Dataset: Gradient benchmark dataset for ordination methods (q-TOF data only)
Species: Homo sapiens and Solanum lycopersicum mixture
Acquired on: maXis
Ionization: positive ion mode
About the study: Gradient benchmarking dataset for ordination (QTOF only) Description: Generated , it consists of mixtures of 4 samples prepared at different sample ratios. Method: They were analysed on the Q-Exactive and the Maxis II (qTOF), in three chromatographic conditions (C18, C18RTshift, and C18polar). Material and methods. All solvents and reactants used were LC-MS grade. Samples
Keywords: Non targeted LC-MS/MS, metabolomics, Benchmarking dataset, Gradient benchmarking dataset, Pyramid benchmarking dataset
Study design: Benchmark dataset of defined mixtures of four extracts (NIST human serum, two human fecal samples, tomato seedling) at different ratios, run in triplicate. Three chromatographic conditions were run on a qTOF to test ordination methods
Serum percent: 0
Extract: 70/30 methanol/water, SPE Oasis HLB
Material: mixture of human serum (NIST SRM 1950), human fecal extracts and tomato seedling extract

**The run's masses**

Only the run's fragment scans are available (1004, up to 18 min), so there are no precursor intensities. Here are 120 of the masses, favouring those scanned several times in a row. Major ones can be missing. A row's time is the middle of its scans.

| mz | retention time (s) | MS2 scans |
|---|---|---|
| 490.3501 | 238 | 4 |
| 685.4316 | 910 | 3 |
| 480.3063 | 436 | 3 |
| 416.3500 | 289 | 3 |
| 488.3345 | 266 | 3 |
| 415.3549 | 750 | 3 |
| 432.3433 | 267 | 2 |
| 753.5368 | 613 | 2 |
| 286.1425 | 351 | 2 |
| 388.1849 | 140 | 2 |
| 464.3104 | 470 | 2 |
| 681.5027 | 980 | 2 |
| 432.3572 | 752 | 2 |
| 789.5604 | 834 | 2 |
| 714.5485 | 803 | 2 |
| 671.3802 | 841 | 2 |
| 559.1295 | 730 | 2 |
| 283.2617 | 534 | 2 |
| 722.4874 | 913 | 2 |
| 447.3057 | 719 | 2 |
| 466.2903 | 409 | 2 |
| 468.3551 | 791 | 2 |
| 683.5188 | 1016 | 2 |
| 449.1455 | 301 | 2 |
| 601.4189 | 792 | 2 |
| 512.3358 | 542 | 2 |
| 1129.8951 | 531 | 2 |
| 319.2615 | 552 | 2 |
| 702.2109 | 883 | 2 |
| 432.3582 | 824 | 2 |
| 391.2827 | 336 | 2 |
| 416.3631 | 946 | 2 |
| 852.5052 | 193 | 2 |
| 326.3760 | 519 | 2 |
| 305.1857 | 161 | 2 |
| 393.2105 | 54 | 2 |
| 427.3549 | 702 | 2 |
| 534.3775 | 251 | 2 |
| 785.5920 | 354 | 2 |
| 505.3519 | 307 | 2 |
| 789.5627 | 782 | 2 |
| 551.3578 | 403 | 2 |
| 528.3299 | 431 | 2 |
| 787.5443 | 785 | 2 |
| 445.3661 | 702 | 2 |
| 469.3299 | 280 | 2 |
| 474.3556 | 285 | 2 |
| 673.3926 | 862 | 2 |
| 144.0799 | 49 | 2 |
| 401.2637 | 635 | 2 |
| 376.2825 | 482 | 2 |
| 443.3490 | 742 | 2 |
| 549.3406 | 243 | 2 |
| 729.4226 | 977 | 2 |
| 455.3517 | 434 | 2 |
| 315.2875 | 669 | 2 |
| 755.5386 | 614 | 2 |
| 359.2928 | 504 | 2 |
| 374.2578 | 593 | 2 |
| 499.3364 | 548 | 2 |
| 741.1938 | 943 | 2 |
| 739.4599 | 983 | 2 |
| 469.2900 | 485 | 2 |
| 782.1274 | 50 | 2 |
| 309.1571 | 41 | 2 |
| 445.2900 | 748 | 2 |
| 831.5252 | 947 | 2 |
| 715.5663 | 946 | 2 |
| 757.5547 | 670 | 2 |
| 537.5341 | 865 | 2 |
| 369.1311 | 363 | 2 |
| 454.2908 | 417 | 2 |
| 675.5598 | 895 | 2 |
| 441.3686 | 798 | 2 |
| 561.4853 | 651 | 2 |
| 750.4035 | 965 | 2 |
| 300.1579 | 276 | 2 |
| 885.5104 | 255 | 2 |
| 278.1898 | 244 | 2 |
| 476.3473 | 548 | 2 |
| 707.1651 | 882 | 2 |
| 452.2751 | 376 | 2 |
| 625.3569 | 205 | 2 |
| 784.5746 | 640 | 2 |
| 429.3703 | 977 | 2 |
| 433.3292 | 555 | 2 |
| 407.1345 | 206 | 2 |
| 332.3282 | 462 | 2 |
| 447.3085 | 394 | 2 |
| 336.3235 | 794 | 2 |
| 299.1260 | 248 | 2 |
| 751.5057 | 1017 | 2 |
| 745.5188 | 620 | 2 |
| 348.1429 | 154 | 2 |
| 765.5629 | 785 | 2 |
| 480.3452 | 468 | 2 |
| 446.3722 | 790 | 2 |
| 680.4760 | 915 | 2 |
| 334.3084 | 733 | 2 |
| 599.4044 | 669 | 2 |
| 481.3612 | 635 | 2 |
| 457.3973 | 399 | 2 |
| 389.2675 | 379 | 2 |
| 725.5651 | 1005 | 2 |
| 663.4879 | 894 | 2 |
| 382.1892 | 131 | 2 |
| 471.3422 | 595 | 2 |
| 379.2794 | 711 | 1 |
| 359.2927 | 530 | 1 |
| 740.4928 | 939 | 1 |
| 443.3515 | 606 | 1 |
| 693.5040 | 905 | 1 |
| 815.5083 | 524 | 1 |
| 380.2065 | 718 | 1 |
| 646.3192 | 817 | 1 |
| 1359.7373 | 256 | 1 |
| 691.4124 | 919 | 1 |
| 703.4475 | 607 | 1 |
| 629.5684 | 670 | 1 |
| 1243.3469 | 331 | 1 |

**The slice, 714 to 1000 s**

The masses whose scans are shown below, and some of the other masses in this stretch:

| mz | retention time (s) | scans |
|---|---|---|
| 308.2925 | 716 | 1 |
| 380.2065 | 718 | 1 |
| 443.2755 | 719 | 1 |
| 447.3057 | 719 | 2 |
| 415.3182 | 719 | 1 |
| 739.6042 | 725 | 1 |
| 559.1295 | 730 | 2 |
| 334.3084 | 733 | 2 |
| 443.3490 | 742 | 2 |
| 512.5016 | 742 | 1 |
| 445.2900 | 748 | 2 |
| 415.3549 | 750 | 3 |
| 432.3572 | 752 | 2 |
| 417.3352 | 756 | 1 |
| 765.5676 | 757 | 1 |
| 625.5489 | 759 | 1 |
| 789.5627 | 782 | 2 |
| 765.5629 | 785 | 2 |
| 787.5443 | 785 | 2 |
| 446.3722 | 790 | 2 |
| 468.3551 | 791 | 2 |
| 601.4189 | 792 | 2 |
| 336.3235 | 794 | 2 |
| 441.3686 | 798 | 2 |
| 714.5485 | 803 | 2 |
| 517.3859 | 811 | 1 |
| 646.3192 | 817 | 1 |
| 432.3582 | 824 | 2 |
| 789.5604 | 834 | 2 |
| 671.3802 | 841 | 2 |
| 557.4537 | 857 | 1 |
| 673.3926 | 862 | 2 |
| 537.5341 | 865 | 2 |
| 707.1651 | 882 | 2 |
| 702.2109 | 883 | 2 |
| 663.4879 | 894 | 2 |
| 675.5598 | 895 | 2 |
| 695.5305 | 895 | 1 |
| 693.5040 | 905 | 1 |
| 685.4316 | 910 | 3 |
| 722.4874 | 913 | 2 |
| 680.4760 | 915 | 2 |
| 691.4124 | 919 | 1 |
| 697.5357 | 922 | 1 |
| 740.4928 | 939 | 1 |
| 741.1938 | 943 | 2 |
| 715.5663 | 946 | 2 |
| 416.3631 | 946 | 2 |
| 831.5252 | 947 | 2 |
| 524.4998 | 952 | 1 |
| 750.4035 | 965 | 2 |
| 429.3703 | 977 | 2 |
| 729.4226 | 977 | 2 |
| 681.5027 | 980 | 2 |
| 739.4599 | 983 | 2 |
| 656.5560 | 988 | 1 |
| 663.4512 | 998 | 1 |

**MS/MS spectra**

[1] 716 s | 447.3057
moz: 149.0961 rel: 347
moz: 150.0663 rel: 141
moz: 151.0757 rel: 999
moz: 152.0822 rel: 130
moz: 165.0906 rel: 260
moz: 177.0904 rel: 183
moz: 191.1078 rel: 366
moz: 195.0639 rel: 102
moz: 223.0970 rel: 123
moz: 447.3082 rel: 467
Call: Best ion formula, uncertain: C25H44NaO5+. Another ion of the same compound would help confirm this. Confidence 0.67.
Peak assignments: 149.0961: C10H13O+ | 150.0663: C9H10O2+• | 151.0757: C9H11O2+ | 152.0822: C9H12O2+• | 165.0906: C10H13O2+ | 177.0904: C11H13O2+ | 195.0639: C10H11O4+ | 447.3082: precursor

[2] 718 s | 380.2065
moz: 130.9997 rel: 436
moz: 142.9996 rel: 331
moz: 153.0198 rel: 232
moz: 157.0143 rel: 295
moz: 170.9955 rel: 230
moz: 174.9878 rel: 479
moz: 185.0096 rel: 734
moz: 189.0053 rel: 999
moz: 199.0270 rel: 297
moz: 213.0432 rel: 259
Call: Likely metal adduct ion. Confidence 0.60.

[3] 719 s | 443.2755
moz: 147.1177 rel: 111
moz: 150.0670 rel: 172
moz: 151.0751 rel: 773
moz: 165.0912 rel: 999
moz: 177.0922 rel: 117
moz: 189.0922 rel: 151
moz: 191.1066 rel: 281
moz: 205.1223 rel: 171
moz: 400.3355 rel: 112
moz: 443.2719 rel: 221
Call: Best ion formula, uncertain: C25H40NaO5+. A better scan would help confirm this. Confidence 0.67.
Peak assignments: 150.0670: C9H10O2+• | 151.0751: C9H11O2+ | 165.0912: C10H13O2+ | 191.1066: C12H15O2+ | 205.1223: C13H17O2+ | 443.2719: precursor

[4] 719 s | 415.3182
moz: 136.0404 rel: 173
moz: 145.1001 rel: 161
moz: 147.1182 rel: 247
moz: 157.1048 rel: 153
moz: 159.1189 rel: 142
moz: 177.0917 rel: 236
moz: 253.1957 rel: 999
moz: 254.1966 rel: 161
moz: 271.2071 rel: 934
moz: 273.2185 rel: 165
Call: The ion is C27H43O3+. A better scan would help confirm this.

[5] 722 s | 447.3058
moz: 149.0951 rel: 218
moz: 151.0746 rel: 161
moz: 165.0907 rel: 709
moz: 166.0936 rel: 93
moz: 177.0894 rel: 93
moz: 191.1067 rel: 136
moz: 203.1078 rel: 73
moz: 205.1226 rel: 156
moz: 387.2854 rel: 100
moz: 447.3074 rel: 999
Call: Best ion formula, uncertain: C25H44NaO5+. Confidence 0.67.
Peak assignments: 149.0951: C10H13O+ | 151.0746: C9H11O2+ | 165.0907: C10H13O2+ | 191.1067: C12H15O2+ | 205.1226: C13H17O2+ | 387.2854: C23H40NaO3+ (loss of C2H4O2) | 447.3074: precursor

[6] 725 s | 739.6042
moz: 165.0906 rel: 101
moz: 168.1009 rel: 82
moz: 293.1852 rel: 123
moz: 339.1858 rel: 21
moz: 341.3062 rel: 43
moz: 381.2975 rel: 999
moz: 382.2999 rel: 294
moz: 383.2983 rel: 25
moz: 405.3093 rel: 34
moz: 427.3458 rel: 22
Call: Best ion formula, uncertain: C42H84NaO8+. A better scan would help confirm this. Confidence 0.86.
Peak assignments: 165.0906: C10H13O2+

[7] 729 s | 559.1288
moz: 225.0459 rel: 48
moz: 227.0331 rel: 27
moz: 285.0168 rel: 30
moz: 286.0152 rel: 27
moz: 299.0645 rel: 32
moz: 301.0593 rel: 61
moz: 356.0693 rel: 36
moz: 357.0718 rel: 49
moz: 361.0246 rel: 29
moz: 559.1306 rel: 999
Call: Likely siloxane background ion. A better scan would help confirm this. Confidence 0.93.

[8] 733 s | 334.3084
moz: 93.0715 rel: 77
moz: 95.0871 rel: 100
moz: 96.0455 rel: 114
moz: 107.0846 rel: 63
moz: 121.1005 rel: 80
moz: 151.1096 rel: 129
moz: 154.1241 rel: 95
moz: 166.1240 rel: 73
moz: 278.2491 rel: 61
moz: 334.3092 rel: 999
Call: Best ion formula, uncertain: C22H40NO+.

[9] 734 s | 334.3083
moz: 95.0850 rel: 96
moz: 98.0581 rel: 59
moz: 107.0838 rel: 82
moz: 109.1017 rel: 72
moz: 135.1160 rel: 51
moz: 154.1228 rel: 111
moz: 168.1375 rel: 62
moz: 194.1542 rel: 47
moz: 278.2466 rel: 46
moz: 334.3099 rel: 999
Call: Best ion formula, uncertain: C22H40NO+. Confidence 0.84.
Peak assignments: 95.0850: C7H11+ | 109.1017: C8H13+ | 135.1160: C10H15+ | 154.1228: C9H16NO+ | 168.1375: C10H18NO+ | 194.1542: C12H20NO+ | 278.2466: C18H32NO+ (loss of C4H8) | 334.3099: precursor

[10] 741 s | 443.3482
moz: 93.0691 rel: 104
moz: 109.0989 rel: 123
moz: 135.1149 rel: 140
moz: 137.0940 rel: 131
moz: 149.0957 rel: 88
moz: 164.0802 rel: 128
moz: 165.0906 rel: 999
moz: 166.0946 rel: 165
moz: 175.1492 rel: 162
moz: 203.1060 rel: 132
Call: Ion C29H47O3+, likely [M+H]+ of C29H46O3; structure open. A better scan would help confirm this. Confidence 0.71.
Peak assignments: 93.0691: C7H9+ | 149.0957: C10H13O+ | 165.0906: C10H13O2+ | 203.1060: C13H15O2+

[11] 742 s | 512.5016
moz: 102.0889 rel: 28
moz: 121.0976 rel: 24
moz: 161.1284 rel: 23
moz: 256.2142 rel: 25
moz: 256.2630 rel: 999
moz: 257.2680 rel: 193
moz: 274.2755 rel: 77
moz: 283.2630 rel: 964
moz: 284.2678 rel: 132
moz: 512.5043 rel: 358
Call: The ion is C32H66NO3+. A better scan would help confirm this. Confidence 0.97.
Chance of each structure for C32H65NO3 [M+H]+: 2-[dodecyl(2-hydroxyethyl)amino]ethyl hexadecanoate, CCCCCCCCCCCCCCCC(=O)OCCN(CCO)CCCCCCCCCCCC (0.10) | other (0.90)
Peak assignments: 256.2630: C16H34NO+ | 283.2630: C18H35O2+ | 512.5043: precursor

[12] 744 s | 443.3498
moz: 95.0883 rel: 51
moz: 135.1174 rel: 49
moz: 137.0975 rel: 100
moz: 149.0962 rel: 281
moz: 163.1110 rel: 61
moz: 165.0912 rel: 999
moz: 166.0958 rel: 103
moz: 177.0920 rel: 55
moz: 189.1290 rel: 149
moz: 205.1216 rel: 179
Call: Ion C29H47O3+, likely [M+H]+ of C29H46O3; structure open. A better scan would help confirm this. Confidence 0.71.
Peak assignments: 135.1174: C10H15+ | 149.0962: C10H13O+ | 163.1110: C11H15O+ | 165.0912: C10H13O2+ | 205.1216: C13H17O2+

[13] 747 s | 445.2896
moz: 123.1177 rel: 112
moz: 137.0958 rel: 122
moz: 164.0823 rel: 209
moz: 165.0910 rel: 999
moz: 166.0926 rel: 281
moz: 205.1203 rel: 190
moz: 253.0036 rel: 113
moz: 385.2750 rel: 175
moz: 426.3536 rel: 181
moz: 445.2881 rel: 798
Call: By mass alone: 165.0910 C10H13O2+, 137.0958 C9H13O+.

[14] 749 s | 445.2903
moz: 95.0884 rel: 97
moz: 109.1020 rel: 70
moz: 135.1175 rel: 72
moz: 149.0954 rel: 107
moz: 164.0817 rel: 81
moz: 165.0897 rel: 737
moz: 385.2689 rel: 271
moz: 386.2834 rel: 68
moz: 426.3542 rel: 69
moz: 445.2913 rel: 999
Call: Best ion formula, uncertain: C25H42NaO5+. A better scan would help confirm this. Confidence 0.70.
Peak assignments: 149.0954: C10H13O+ | 165.0897: C10H13O2+ | 385.2689: C23H38NaO3+ (loss of C2H4O2) | 445.2913: precursor

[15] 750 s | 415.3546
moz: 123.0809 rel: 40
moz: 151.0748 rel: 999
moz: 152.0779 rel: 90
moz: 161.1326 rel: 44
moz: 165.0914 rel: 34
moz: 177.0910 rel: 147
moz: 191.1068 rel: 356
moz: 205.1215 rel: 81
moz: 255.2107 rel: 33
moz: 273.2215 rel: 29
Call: Ion C28H47O2+, likely [M+H]+ of C28H46O2; structure open. Confidence 0.70. Likely class: Prenol lipids.
Chance of each structure for C28H46O2 [M+H]+: CC(C)=CCCC(C)CCCC(C)CCCC1(C)CCc2cc(O)c(C)c(C)c2O1 (0.25) | CC(C)=CCCC(C)CCCC(C)CCCC1(C)CCc2c(C)c(O)cc(C)c2O1 (0.13) | other (0.62)
Peak assignments: 123.0809: C8H11O+ | 151.0748: C9H11O2+ | 161.1326: C12H17+ | 177.0910: C11H13O2+ | 191.1068: C12H15O2+ | 205.1215: C13H17O2+

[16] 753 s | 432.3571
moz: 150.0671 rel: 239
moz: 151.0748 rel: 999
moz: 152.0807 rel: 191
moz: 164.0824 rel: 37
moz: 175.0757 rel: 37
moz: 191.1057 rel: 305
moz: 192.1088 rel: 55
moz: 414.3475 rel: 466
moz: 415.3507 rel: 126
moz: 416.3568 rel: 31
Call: Losses from the precursor: H2O to 414.3475. Candidate ion formulas, none certain: C26H46N3O2+ 0.37; C24H51NO3P+ 0.10.

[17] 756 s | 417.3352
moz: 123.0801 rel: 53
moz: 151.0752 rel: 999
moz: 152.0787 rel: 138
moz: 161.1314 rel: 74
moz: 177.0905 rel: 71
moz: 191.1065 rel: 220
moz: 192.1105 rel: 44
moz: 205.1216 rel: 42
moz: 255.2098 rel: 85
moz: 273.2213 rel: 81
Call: Best ion formula, uncertain: C27H45O3+. A better scan would help confirm this. Confidence 0.68.
Chance of each structure for C27H44O3 [M+H]+: Tigogenin, CC1CCC2(OC1)OC1CC3C4CCC5CC(O)CCC5(C)C4CCC3(C)C1C2C (0.24) | CC1CCC2(OC1)OC1CC3C4CCC5CCC(O)CC5(C)C4CCC3(C)C1C2C (0.13) | CC1CCC2(OC1)OC1CC3C4CCC5CCCCC5(C)C4CC(O)C3(C)C1C2C (0.04) | CC1=C(CCC(C)CO)OC2CC3C4CCC5CC(O)CCC5(C)C4CCC3(C)C12 (0.03) | other (0.56)
Peak assignments: 123.0801: C8H11O+ | 151.0752: C9H11O2+ | 161.1314: C12H17+ | 177.0905: C11H13O2+ | 191.1065: C12H15O2+ | 205.1216: C13H17O2+ | 255.2098: C19H27+ | 273.2213: C19H29O+

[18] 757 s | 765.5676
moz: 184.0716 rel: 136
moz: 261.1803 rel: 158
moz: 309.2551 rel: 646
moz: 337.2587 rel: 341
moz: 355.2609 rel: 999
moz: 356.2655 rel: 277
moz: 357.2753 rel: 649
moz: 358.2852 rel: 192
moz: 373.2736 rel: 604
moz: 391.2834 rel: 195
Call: Not annotated.

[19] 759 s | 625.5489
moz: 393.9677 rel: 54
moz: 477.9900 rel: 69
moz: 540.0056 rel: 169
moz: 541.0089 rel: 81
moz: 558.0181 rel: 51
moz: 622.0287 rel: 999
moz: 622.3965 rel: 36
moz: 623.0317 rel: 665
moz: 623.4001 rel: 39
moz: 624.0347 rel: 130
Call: The ion is C37H73N2O5+. Some main peaks are unassigned, so the spectrum may be mixed.

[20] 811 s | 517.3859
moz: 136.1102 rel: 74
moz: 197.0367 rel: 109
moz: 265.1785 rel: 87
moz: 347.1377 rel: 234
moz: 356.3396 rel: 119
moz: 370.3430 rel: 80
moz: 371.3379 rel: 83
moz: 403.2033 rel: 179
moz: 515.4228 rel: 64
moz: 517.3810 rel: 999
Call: No confident match or formula.

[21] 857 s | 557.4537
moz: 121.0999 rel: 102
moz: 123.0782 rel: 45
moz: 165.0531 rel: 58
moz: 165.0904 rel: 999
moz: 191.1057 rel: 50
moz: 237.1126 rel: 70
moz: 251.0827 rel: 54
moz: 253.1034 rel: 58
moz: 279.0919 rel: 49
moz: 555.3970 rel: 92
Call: Best ion formula, uncertain: C36H61O4+. Confidence 0.77.
Peak assignments: 121.0999: C9H13+ | 165.0904: C10H13O2+ | 191.1057: C12H15O2+ | 237.1126: C13H17O4+

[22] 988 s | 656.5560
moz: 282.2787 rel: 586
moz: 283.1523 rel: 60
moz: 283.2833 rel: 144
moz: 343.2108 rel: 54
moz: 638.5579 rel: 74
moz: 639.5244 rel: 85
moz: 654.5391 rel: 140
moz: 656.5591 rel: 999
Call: Best ion formula, uncertain: C42H74NO4+. A better scan would help confirm this. Confidence 0.53.
Peak assignments: 282.2787: C18H36NO+ | 656.5591: precursor

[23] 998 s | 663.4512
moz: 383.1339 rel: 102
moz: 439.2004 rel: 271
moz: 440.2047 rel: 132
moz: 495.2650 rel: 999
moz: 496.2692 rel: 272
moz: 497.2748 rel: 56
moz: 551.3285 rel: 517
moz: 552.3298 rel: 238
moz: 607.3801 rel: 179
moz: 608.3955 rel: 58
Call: Likely Tris(2,4-di-tert-butylphenyl)phosphate, CC(C)(C)c1ccc(OP(=O)(Oc2ccc(C(C)(C)C)cc2C(C)(C)C)Oc2ccc(C(C)(C)C)cc2C(C)(C)C)c(C(C)(C)C)c1 (C42H63O4P, [M+H]+). Confidence 0.84. Likely class: Organic phosphoric acids and derivatives.
Chance of each structure for C42H63O4P [M+H]+: Tris(2,4-di-tert-butylphenyl)phosphate, CC(C)(C)c1ccc(OP(=O)(Oc2ccc(C(C)(C)C)cc2C(C)(C)C)Oc2ccc(C(C)(C)C)cc2C(C)(C)C)c(C(C)(C)C)c1 (0.84) | other (0.16)
Peak assignments: 439.2004: C26H32O4P+ | 495.2650: C30H40O4P+ | 551.3285: C34H48O4P+

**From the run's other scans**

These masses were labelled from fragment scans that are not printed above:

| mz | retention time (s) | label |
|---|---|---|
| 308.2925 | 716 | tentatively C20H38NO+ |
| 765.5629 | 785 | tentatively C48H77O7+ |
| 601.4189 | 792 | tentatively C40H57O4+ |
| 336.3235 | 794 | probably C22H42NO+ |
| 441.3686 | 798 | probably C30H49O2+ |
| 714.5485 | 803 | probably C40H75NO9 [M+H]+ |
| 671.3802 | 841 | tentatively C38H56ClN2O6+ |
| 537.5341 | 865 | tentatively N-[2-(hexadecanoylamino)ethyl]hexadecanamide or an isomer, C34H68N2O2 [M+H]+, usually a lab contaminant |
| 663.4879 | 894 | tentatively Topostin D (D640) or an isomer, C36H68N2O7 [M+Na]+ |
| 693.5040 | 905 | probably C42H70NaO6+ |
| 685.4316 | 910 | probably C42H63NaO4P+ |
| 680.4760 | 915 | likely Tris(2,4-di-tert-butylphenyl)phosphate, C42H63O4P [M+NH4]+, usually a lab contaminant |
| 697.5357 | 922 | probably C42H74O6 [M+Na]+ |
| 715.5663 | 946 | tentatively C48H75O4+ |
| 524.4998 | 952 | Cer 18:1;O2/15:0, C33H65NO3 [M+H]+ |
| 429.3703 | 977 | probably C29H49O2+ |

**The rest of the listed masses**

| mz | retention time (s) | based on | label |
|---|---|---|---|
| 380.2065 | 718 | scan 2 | probably a metal adduct ion |
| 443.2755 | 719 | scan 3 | tentatively C25H40NaO5+ |
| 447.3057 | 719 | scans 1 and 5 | tentatively C25H44NaO5+ |
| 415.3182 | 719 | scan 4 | probably C27H43O3+ |
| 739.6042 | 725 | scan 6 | tentatively C42H84NaO8+ |
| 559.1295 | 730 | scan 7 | probably a siloxane background ion |
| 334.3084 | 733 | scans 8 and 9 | tentatively C22H40NO+ |
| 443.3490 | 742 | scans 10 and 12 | probably C29H46O3 [M+H]+ |
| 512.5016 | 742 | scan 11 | probably C32H66NO3+ |
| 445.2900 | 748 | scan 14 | tentatively C25H42NaO5+ |
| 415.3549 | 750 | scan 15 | probably C28H46O2 [M+H]+ |
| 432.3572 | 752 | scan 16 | not assigned |
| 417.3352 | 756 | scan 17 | tentatively C27H45O3+ |
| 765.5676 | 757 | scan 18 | not assigned |
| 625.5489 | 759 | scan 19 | probably C37H73N2O5+ (the spectrum may be mixed) |
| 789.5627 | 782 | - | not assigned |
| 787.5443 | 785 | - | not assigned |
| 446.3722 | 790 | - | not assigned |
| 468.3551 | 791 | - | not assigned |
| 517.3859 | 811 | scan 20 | not assigned |
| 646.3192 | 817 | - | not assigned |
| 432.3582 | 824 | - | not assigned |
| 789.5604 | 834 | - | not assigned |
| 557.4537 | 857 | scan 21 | tentatively C36H61O4+ |
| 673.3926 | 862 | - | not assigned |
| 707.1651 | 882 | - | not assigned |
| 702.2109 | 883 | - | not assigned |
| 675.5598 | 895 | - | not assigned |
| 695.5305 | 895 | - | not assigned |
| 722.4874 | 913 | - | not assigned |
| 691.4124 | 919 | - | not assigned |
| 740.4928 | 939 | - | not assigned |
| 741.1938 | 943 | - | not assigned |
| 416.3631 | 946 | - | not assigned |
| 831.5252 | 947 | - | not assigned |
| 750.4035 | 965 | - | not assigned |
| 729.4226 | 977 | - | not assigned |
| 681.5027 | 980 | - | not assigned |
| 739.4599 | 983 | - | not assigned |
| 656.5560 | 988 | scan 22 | tentatively C42H74NO4+ |
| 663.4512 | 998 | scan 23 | likely Tris(2,4-di-tert-butylphenyl)phosphate, C42H63O4P [M+H]+, usually a lab contaminant |